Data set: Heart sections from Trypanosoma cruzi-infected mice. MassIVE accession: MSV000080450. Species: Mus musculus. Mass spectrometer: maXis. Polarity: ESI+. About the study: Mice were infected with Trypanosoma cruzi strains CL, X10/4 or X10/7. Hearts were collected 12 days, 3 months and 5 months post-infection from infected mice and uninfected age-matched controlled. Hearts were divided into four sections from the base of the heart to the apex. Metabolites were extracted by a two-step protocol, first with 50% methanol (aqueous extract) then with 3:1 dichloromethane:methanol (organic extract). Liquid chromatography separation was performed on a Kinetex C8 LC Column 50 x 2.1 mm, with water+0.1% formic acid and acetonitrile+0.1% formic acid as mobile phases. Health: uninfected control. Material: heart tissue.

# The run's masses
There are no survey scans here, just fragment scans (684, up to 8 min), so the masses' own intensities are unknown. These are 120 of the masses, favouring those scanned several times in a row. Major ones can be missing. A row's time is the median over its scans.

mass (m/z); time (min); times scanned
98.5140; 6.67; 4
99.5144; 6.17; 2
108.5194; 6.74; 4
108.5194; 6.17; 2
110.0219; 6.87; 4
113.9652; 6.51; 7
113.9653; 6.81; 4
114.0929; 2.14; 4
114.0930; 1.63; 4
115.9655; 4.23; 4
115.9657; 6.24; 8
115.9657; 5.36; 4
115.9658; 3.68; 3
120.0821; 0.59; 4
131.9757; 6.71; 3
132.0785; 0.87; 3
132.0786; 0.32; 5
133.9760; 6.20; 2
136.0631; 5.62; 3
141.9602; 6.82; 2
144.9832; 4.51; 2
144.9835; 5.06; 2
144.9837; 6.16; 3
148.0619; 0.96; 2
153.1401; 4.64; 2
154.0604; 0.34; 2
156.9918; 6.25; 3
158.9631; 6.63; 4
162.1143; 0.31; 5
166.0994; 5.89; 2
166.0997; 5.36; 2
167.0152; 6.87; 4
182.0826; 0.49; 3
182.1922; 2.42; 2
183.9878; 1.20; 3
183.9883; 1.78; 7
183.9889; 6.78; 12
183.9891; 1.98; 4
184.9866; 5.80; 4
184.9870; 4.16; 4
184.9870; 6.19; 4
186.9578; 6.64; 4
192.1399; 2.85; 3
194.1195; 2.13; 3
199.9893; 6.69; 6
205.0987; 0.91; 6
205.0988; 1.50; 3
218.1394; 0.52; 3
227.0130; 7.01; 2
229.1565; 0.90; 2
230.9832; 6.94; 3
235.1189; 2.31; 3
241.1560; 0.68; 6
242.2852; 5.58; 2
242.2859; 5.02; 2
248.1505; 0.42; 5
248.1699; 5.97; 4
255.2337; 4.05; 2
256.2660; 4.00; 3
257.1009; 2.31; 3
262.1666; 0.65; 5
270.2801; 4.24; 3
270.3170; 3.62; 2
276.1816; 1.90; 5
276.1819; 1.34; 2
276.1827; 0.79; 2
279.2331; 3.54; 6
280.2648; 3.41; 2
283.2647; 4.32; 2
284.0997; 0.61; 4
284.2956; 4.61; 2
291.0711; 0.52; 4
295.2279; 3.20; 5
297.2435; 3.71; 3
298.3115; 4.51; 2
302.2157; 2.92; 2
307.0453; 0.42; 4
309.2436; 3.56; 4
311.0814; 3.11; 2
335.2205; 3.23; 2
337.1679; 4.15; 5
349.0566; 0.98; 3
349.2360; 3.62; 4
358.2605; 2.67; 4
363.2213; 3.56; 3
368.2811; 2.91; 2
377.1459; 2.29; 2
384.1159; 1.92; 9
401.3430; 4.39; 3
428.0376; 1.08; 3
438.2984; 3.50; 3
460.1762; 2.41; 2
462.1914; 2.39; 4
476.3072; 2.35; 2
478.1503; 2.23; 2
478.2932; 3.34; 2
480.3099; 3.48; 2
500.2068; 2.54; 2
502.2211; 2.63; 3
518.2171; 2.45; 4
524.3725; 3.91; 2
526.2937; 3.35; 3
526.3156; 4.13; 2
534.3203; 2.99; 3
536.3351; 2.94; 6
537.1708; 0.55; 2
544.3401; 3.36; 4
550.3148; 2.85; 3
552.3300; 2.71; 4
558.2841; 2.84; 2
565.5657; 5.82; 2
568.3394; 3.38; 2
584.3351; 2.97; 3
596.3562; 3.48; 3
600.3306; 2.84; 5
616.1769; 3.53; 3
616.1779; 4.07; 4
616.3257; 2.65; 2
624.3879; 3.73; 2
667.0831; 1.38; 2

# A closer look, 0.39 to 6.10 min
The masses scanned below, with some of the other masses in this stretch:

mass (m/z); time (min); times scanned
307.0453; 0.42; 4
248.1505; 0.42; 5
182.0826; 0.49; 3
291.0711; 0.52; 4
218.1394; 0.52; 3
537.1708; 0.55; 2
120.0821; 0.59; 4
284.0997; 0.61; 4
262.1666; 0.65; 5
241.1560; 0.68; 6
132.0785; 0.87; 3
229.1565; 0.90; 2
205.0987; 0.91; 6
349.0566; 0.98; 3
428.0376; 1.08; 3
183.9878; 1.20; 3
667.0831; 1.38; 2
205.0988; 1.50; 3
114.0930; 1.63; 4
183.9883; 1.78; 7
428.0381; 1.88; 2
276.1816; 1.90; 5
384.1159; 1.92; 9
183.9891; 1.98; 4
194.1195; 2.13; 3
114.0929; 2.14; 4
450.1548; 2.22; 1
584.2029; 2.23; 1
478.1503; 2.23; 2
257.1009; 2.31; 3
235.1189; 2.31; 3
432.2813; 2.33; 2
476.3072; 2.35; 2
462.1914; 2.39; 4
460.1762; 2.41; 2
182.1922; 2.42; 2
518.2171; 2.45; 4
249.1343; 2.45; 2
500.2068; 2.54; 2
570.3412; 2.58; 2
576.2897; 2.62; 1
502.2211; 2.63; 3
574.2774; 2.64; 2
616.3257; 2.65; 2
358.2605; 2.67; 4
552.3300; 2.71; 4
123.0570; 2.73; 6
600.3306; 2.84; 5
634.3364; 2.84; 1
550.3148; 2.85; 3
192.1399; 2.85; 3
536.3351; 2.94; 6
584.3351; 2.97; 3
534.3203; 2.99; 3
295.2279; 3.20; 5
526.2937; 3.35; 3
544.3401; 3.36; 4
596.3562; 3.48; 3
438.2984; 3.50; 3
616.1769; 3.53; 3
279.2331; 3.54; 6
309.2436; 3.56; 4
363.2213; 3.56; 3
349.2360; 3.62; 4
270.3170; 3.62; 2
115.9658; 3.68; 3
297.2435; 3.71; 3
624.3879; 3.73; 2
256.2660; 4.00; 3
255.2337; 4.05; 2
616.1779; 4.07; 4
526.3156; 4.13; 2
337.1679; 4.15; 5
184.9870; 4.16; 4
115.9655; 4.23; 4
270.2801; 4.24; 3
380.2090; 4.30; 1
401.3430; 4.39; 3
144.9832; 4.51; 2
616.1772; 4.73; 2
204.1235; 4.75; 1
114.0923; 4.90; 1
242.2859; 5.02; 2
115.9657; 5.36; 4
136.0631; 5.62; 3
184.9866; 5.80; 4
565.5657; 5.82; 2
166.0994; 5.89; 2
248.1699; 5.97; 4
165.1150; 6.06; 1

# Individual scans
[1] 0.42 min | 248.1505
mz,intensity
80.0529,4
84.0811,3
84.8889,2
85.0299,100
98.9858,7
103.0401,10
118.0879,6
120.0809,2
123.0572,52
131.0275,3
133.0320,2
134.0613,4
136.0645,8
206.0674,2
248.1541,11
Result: Ion formula C11H22NO5+; adduct and structure open. A better scan would help confirm this.

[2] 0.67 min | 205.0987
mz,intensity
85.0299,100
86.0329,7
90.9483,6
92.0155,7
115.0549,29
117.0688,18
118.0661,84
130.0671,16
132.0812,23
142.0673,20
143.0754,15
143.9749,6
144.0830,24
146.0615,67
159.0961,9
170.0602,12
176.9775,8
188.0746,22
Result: Peaks explained: 146.0615 C9H8NO+, 118.0661 C8H8N+, 85.0299 C4H5O2+. [M+H]+ of C11H12N2O2, probably Tryptophan, NC(Cc1c[nH]c2ccccc12)C(=O)O.
Candidates for C11H12N2O2 [M+H]+, with the chance of each: Tryptophan, NC(Cc1c[nH]c2ccccc12)C(=O)O, p=0.80; not listed, p=0.20

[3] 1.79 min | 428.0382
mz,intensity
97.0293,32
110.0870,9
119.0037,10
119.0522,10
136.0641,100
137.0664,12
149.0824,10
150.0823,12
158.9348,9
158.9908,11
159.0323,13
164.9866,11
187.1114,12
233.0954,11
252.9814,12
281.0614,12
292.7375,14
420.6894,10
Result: Fragments: 281.0614 C7H15N4O4P2+, 119.0037 H9O3P2+, 97.0293 C5H5O2+. [M+H]+ of C10H15N5O10P2; a weak lead is Adenosine 3',5'-diphosphate, Nc1ncnc2c1ncn2C1OC(COP(=O)(O)O)C(OP(=O)(O)O)C1O or something close to it. Likely class: Purine nucleotides.
Candidates for C10H15N5O10P2 [M+H]+, with the chance of each: Adenosine 3',5'-diphosphate, Nc1ncnc2c1ncn2C1OC(COP(=O)(O)O)C(OP(=O)(O)O)C1O, p=0.18; adenosine-2'-5'-diphosphate, Nc1ncnc2c1ncn2C1OC(COP(=O)(O)O)C(O)C1OP(=O)(O)O, p=0.09; Adenosine 5'-diphosphate, Nc1ncnc2c1ncn2C1OC(COP(=O)(O)OP(=O)(O)O)C(O)C1O, p=0.06; not listed, p=0.67

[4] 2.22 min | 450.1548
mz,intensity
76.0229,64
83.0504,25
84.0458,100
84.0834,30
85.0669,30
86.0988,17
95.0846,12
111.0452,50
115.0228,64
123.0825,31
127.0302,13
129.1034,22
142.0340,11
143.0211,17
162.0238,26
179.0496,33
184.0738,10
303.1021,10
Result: Assigned product ions: 115.0228 C5H7OS+, 111.0452 C6H7O2+, 84.0458 C4H6NO+, 76.0229 C2H6NS+. Likely formula C17H27N3O9S ([M+H]+, ion C17H28N3O9S+). Likely class: Carboxylic acids and derivatives.

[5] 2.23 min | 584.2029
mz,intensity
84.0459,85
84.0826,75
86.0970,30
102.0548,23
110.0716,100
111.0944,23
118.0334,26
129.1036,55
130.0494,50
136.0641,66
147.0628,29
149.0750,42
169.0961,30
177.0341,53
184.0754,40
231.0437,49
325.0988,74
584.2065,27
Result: Fragments with one fitting formula: 111.0944 C6H11N2+, 102.0548 C4H8NO2+, 86.0970 C5H12N+, 84.0826 C5H10N+, 84.0459 C4H6NO+. Commonly read as 84.0826 (lysine or pipecolate immonium), 84.0459 (glutamate or glutamine fragment), though other structures fit.

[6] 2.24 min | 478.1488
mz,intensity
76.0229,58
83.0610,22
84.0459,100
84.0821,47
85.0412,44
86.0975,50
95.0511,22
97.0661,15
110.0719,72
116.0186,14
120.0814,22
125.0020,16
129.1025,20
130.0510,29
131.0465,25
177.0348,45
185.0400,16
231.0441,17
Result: Formula candidates: C18H28N3O10S+, score 0.11. Fragments with one fitting formula: 86.0975 C5H12N+, 85.0412 C3H5N2O+, 84.0821 C5H10N+, 84.0459 C4H6NO+. Commonly read as 86.0975 (leucine or isoleucine immonium), 84.0821 (lysine or pipecolate immonium), 84.0459 (glutamate or glutamine fragment), though other structures fit.

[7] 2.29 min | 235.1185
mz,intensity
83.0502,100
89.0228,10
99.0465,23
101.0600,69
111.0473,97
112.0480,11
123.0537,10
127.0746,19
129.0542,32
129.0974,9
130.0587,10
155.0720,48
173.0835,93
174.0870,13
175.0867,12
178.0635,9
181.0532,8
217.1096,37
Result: Fragments: 173.0835 C8H13O4+, 155.0720 C8H11O3+, 101.0600 C5H9O2+, 83.0502 C5H7O+. Tentatively bis(2-hydroxyethyl) hexanedioate, O=C(CCCCC(=O)OCCO)OCCO (C10H18O6, [M+H]+). Likely class: Fatty Acyls.
Candidates for C10H18O6 [M+H]+, with the chance of each: bis(2-hydroxyethyl) hexanedioate, O=C(CCCCC(=O)OCCO)OCCO, p=0.68; not listed, p=0.32

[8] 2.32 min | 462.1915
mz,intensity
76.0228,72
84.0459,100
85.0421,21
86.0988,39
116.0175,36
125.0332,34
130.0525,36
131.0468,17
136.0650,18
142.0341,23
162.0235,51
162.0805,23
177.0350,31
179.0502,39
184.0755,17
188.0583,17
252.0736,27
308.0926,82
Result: Fragments: 308.0926 C10H18N3O6S+, 84.0459 C4H6NO+. Best ion formula, uncertain: C19H32N3O8S+. Likely class: Carboxylic acids and derivatives.

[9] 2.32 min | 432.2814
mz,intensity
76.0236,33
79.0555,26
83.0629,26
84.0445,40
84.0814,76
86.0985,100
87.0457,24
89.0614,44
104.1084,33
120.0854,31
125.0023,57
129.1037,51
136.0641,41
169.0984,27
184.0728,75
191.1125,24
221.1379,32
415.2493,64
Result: Fragments with one fitting formula: 104.1084 C5H14NO+, 89.0614 C4H9O2+, 86.0985 C5H12N+, 84.0814 C5H10N+, 79.0555 C6H7+. Commonly read as 104.1084 (choline), 89.0614 (polyethylene glycol unit), 84.0814 (lysine or pipecolate immonium), though other structures fit.

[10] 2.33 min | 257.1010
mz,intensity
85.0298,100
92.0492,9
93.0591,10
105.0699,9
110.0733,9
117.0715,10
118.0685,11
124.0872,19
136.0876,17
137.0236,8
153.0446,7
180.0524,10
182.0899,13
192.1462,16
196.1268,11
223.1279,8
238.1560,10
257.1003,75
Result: Appears at about the same time as scan 7, and together they fit one molecule, C10H18O6, as [M+H]+ there and [M+Na]+ here. That would make the ion C10H18NaO6+.

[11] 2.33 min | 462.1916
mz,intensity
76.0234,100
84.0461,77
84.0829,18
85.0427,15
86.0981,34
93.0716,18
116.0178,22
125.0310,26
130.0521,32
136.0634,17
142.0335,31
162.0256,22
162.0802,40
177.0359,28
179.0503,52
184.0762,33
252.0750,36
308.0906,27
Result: Formula candidates: C19H32N3O8S+, score 0.13. Fragments with one fitting formula: 93.0716 C7H9+, 86.0981 C5H12N+, 84.0829 C5H10N+, 84.0461 C4H6NO+. Commonly read as 84.0829 (lysine or pipecolate immonium), 84.0461 (glutamate or glutamine fragment), though other structures fit.

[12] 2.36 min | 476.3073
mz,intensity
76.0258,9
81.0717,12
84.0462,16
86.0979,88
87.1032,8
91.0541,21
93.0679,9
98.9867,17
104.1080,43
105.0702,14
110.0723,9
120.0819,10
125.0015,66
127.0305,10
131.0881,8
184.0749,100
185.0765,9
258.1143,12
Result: Formula candidates: C22H48NNaO6P+, score 0.13. Fragments with one fitting formula: 104.1080 C5H14NO+, 86.0979 C5H12N+, 84.0462 C4H6NO+, 81.0717 C6H9+. Commonly read as 104.1080 (choline), 84.0462 (glutamate or glutamine fragment), though other structures fit.

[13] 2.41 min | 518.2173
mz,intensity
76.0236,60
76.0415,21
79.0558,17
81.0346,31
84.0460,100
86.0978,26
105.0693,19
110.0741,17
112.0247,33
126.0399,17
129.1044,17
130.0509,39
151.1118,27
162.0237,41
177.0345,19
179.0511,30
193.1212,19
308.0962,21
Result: Fragments: 162.0237 C5H8NO3S+, 130.0509 C5H8NO3+, 112.0247 CH6NO5+, 84.0460 C4H6NO+, 81.0346 C5H5O+, 76.0236 C2H6NS+. Best ion formula, uncertain: C22H36N3O9S+. Likely class: Carboxylic acids and derivatives.

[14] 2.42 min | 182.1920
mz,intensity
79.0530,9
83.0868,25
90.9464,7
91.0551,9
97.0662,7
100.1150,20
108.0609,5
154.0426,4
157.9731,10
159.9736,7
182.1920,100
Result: Fragments: 100.1150 C6H14N+, 83.0868 C6H11+. Best ion formula, uncertain: C12H24N+.

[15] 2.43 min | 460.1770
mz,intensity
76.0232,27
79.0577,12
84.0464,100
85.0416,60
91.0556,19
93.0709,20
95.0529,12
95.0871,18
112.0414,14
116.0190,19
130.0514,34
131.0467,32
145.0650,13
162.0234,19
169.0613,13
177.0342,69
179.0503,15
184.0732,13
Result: Fragments: 85.0416 C3H5N2O+, 84.0464 C4H6NO+. Best ion formula, uncertain: C19H30N3O8S+.
Candidates for C19H29N3O8S [M+H]+, with the chance of each: CCC=CC=CC(CC(=O)O)SCC(NC(=O)CCC(N)C(=O)O)C(=O)NCC(=O)O (in silico), p=0.10; not listed, p=0.90

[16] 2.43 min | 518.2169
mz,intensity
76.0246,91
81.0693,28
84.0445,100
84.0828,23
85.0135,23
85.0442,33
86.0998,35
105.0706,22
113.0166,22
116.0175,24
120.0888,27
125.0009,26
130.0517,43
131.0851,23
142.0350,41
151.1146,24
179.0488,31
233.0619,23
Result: Fragments with one fitting formula: 130.0517 C5H8NO3+, 84.0828 C5H10N+. Commonly read as 84.0828 (lysine or pipecolate immonium), though other structures fit.

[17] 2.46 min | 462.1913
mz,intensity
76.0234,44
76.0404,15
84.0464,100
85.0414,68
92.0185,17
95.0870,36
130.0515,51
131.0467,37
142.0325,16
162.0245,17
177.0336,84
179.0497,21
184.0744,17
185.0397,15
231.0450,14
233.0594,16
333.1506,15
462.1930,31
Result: Fragment formulas: 177.0336 C5H9N2O3S+, 85.0414 C3H5N2O+, 84.0464 C4H6NO+. Likely formula C19H31N3O8S ([M+H]+, ion C19H32N3O8S+). Likely class: Carboxylic acids and derivatives.
Candidates for C19H31N3O8S [M+H]+, with the chance of each: CCCCCC1OC(=O)CC1SCC(NC(=O)CCC(N)C(=O)O)C(=O)NCC(=O)O (in silico), p=0.08; CCCCC=CC(CC(=O)O)SCC(NC(=O)CCC(N)C(=O)O)C(=O)NCC(=O)O (in silico), p=0.03; not listed, p=0.89

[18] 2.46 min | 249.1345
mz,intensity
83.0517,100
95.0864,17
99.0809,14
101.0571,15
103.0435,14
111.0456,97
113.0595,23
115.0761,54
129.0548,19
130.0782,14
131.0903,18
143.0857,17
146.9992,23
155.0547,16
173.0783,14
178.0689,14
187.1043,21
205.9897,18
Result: Best ion formula, uncertain: C11H21O6+. A better scan would help confirm this.
Candidates for C11H20O6 [M+H]+, with the chance of each: 6-O-[2-(2-hydroxyethoxy)ethyl] 1-O-methyl hexanedioate, COC(=O)CCCCC(=O)OCCOCCO (in silico), p=0.07; CCOC1(C)OC2C(C)OC(OC)C(O)C2O1, p=0.04; not listed, p=0.89

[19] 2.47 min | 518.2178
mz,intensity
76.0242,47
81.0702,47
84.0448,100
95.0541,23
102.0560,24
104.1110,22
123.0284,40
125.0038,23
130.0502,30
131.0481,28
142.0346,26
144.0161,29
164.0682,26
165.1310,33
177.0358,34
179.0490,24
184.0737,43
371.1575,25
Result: Fragments with one fitting formula: 165.1310 C11H17O+, 102.0560 C4H8NO2+.

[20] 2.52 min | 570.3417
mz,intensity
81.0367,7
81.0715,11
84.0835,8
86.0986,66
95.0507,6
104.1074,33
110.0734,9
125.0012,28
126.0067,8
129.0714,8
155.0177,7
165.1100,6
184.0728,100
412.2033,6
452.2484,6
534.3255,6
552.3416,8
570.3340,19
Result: Fragments with one fitting formula: 104.1074 C5H14NO+, 86.0986 C5H12N+, 81.0715 C6H9+. Commonly read as 104.1074 (choline), though other structures fit.

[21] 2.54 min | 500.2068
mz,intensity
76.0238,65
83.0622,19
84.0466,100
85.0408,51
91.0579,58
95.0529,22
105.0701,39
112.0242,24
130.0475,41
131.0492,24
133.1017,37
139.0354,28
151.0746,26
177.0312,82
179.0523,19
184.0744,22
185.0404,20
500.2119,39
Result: Fragments with one fitting formula: 85.0408 C3H5N2O+, 84.0466 C4H6NO+, 83.0622 C4H7N2+. Commonly read as 84.0466 (glutamate or glutamine fragment), though other structures fit.

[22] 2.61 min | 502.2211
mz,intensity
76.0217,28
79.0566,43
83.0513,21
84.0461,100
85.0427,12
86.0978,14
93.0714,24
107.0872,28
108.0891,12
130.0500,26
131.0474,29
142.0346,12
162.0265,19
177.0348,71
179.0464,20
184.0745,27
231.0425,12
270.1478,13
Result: Likely formula C22H35N3O8S ([M+H]+, ion C22H36N3O8S+). Likely class: Carboxylic acids and derivatives. A better scan would help confirm this.

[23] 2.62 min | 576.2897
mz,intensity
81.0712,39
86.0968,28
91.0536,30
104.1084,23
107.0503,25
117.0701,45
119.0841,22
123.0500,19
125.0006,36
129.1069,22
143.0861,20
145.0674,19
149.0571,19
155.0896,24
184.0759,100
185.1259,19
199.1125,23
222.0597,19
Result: Fragments with one fitting formula: 104.1084 C5H14NO+, 86.0968 C5H12N+, 81.0712 C6H9+. Commonly read as 104.1084 (choline), though other structures fit.

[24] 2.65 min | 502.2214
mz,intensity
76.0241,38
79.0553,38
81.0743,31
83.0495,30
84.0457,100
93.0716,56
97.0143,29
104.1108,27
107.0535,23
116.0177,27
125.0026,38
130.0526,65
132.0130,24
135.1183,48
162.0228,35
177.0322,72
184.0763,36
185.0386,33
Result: Fragments with one fitting formula: 93.0716 C7H9+, 84.0457 C4H6NO+, 79.0553 C6H7+. Commonly read as 84.0457 (glutamate or glutamine fragment), though other structures fit.

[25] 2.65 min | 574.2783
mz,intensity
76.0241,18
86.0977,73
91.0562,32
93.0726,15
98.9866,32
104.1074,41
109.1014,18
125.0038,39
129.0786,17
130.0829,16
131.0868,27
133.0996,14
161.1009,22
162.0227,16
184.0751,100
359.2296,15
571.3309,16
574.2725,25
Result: Fragments with one fitting formula: 104.1074 C5H14NO+, 93.0726 C7H9+, 91.0562 C7H7+, 86.0977 C5H12N+. Commonly read as 104.1074 (choline), 91.0562 (benzyl or tropylium), though other structures fit.

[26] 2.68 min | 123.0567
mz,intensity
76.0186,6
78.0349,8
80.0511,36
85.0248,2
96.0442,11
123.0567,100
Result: Tentatively Nicotinamide, NC(=O)c1cccnc1 (C6H6N2O, [M+H]+). A better scan would help confirm this.
Candidates for C6H6N2O [M+H]+, with the chance of each: Nicotinamide, NC(=O)c1cccnc1, p=0.69; Isonicotinamide, NC(=O)c1ccncc1, p=0.04; not listed, p=0.27

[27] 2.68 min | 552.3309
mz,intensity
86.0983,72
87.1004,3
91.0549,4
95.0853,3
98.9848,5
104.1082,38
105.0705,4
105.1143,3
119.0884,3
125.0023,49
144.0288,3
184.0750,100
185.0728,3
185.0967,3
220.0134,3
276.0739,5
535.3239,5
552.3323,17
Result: Fragment formulas: 184.0750 C5H15NO4P+, 125.0023 C2H6O4P+, 105.0705 C8H9+, 104.1082 C5H14NO+, 98.9848 H4O4P+, 86.0983 C5H12N+. Tentatively the lipid PC 18:1;O (C26H50NO9P, [M+H]+).

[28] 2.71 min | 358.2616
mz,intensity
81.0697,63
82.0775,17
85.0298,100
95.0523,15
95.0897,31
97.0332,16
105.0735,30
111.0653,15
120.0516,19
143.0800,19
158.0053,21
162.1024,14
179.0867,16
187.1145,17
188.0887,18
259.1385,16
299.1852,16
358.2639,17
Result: Best ion formula, uncertain: C19H36NO5+. A better scan would help confirm this.

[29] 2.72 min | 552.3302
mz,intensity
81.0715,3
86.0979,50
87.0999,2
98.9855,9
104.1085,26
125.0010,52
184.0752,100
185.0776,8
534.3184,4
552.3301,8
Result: Fragment formulas: 184.0752 C5H15NO4P+, 125.0010 C2H6O4P+. Tentatively the lipid PC 18:1;O (C26H50NO9P, [M+H]+).

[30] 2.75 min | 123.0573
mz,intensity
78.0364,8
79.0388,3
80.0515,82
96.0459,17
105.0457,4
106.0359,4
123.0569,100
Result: Mass differences fit HNCO to 80.0515. Fragments with one fitting formula: 80.0515 C5H6N+.

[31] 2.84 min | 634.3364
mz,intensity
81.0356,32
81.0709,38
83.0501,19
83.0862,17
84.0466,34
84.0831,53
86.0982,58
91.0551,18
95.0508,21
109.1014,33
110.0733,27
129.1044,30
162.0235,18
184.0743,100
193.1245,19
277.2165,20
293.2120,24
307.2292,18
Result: Best ion formula, uncertain: C30H53NO11P+. A better scan would help confirm this.

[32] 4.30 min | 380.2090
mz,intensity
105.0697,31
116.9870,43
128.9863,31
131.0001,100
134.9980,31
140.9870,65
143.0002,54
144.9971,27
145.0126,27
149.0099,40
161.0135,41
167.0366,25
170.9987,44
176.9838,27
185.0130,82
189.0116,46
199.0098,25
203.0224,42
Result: Formula candidates: C17H34NO6S+, score 0.15.

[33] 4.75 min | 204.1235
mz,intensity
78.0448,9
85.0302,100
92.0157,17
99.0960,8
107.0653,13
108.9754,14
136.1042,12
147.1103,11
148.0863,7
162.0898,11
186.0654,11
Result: Best ion formula, uncertain: C9H18NO4+.

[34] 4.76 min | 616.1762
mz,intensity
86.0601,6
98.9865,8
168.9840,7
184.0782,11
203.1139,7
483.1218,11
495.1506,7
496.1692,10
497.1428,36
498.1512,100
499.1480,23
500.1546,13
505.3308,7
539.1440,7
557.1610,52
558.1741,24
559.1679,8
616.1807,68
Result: Fragments with one fitting formula: 86.0601 C4H8NO+.

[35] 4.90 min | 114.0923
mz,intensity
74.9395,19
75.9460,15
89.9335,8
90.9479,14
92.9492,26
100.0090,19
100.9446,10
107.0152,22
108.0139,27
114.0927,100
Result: Best ion formula, uncertain: C6H12NO+. Another ion of the same compound would help confirm this. Some main peaks are unassigned, so the spectrum may be mixed.

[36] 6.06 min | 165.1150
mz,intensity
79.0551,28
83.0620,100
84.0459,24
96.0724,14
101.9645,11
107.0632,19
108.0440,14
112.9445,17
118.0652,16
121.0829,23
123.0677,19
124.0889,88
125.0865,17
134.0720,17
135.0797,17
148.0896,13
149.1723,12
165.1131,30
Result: Best ion formula, uncertain: C8H13N4+. A better scan would help confirm this.

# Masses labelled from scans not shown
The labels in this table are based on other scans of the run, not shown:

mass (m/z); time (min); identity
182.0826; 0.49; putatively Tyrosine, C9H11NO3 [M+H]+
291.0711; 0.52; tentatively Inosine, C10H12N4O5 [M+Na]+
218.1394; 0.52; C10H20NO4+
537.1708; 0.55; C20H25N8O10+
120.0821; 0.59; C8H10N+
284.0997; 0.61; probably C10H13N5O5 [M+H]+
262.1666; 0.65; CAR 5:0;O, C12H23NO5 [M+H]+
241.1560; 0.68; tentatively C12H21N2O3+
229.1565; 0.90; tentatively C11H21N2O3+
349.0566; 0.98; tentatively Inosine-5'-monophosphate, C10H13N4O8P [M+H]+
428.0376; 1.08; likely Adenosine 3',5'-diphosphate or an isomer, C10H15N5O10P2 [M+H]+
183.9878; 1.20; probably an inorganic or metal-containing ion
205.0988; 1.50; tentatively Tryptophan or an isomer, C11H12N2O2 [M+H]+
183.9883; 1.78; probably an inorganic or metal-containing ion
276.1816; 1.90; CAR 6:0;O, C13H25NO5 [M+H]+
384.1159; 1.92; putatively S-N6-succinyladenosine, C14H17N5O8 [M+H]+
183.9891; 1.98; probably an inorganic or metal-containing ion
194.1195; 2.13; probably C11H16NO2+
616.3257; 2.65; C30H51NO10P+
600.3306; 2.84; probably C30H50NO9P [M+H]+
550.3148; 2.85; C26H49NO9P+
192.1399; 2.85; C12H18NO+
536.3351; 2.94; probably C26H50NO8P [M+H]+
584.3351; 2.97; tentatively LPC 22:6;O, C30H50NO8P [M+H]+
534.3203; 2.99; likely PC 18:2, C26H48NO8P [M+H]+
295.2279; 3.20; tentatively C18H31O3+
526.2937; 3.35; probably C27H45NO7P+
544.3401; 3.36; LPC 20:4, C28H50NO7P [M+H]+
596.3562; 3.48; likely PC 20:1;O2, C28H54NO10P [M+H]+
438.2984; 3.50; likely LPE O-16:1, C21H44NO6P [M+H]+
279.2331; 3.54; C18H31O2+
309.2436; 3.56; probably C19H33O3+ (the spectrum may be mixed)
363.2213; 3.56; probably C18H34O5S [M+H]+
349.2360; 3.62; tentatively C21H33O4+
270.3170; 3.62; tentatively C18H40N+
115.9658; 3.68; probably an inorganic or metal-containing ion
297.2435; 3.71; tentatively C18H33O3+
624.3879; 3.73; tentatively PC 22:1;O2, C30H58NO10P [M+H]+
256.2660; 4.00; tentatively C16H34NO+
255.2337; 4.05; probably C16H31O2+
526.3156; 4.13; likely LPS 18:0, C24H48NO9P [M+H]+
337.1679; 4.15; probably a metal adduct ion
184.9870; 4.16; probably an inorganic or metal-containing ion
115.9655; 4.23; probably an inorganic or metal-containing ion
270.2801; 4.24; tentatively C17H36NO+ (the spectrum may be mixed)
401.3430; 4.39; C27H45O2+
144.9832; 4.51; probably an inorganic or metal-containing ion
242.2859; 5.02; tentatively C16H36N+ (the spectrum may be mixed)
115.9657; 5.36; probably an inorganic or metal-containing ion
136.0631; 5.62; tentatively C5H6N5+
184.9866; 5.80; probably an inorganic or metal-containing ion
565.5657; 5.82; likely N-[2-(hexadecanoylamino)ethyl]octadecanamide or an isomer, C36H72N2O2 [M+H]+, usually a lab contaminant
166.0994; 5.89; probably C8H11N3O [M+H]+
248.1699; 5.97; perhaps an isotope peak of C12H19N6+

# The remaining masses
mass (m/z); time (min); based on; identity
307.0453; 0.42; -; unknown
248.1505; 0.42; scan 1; probably C11H22NO5+
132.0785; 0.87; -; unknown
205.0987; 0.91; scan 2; likely Tryptophan, C11H12N2O2 [M+H]+
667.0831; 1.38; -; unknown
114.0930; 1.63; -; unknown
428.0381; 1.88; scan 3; tentatively Adenosine 3',5'-diphosphate or an isomer, C10H15N5O10P2 [M+H]+
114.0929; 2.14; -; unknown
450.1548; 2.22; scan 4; probably C17H27N3O9S [M+H]+
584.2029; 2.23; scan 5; unknown
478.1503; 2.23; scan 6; unknown
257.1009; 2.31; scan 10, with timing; probably [M+Na]+ of the molecule that gives 235.1189 (tentatively bis(2-hydroxyethyl) hexanedioate), usually a lab contaminant
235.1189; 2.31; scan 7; tentatively bis(2-hydroxyethyl) hexanedioate, C10H18O6 [M+H]+, usually a lab contaminant
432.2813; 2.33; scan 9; unknown
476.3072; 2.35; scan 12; unknown
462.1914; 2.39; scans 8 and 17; probably C19H31N3O8S [M+H]+
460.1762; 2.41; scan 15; tentatively C19H30N3O8S+
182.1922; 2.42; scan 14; tentatively C12H24N+
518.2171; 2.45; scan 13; tentatively C22H36N3O9S+
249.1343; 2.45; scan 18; tentatively C11H21O6+
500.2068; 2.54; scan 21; unknown
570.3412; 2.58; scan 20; unknown
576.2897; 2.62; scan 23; unknown
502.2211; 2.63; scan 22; probably C22H35N3O8S [M+H]+
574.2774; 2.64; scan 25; unknown
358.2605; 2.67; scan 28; tentatively C19H36NO5+
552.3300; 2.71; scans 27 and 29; tentatively PC 18:1;O, C26H50NO9P [M+H]+
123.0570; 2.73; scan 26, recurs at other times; tentatively Nicotinamide, C6H6N2O [M+H]+ (perhaps background, or a peak's tail)
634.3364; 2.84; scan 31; tentatively C30H53NO11P+
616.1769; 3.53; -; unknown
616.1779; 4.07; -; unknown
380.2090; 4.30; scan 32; unknown
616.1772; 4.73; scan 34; unknown
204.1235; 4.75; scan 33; tentatively C9H18NO4+
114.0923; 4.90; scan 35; tentatively C6H12NO+ (the spectrum may be mixed)
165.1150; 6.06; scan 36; tentatively C8H13N4+

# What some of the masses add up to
- At 2.31 min, 2 masses probably come from one molecule, tentatively bis(2-hydroxyethyl) hexanedioate (C10H18O6), usually a lab contaminant: 235.1189 [M+H]+ and 257.1009 [M+Na]+.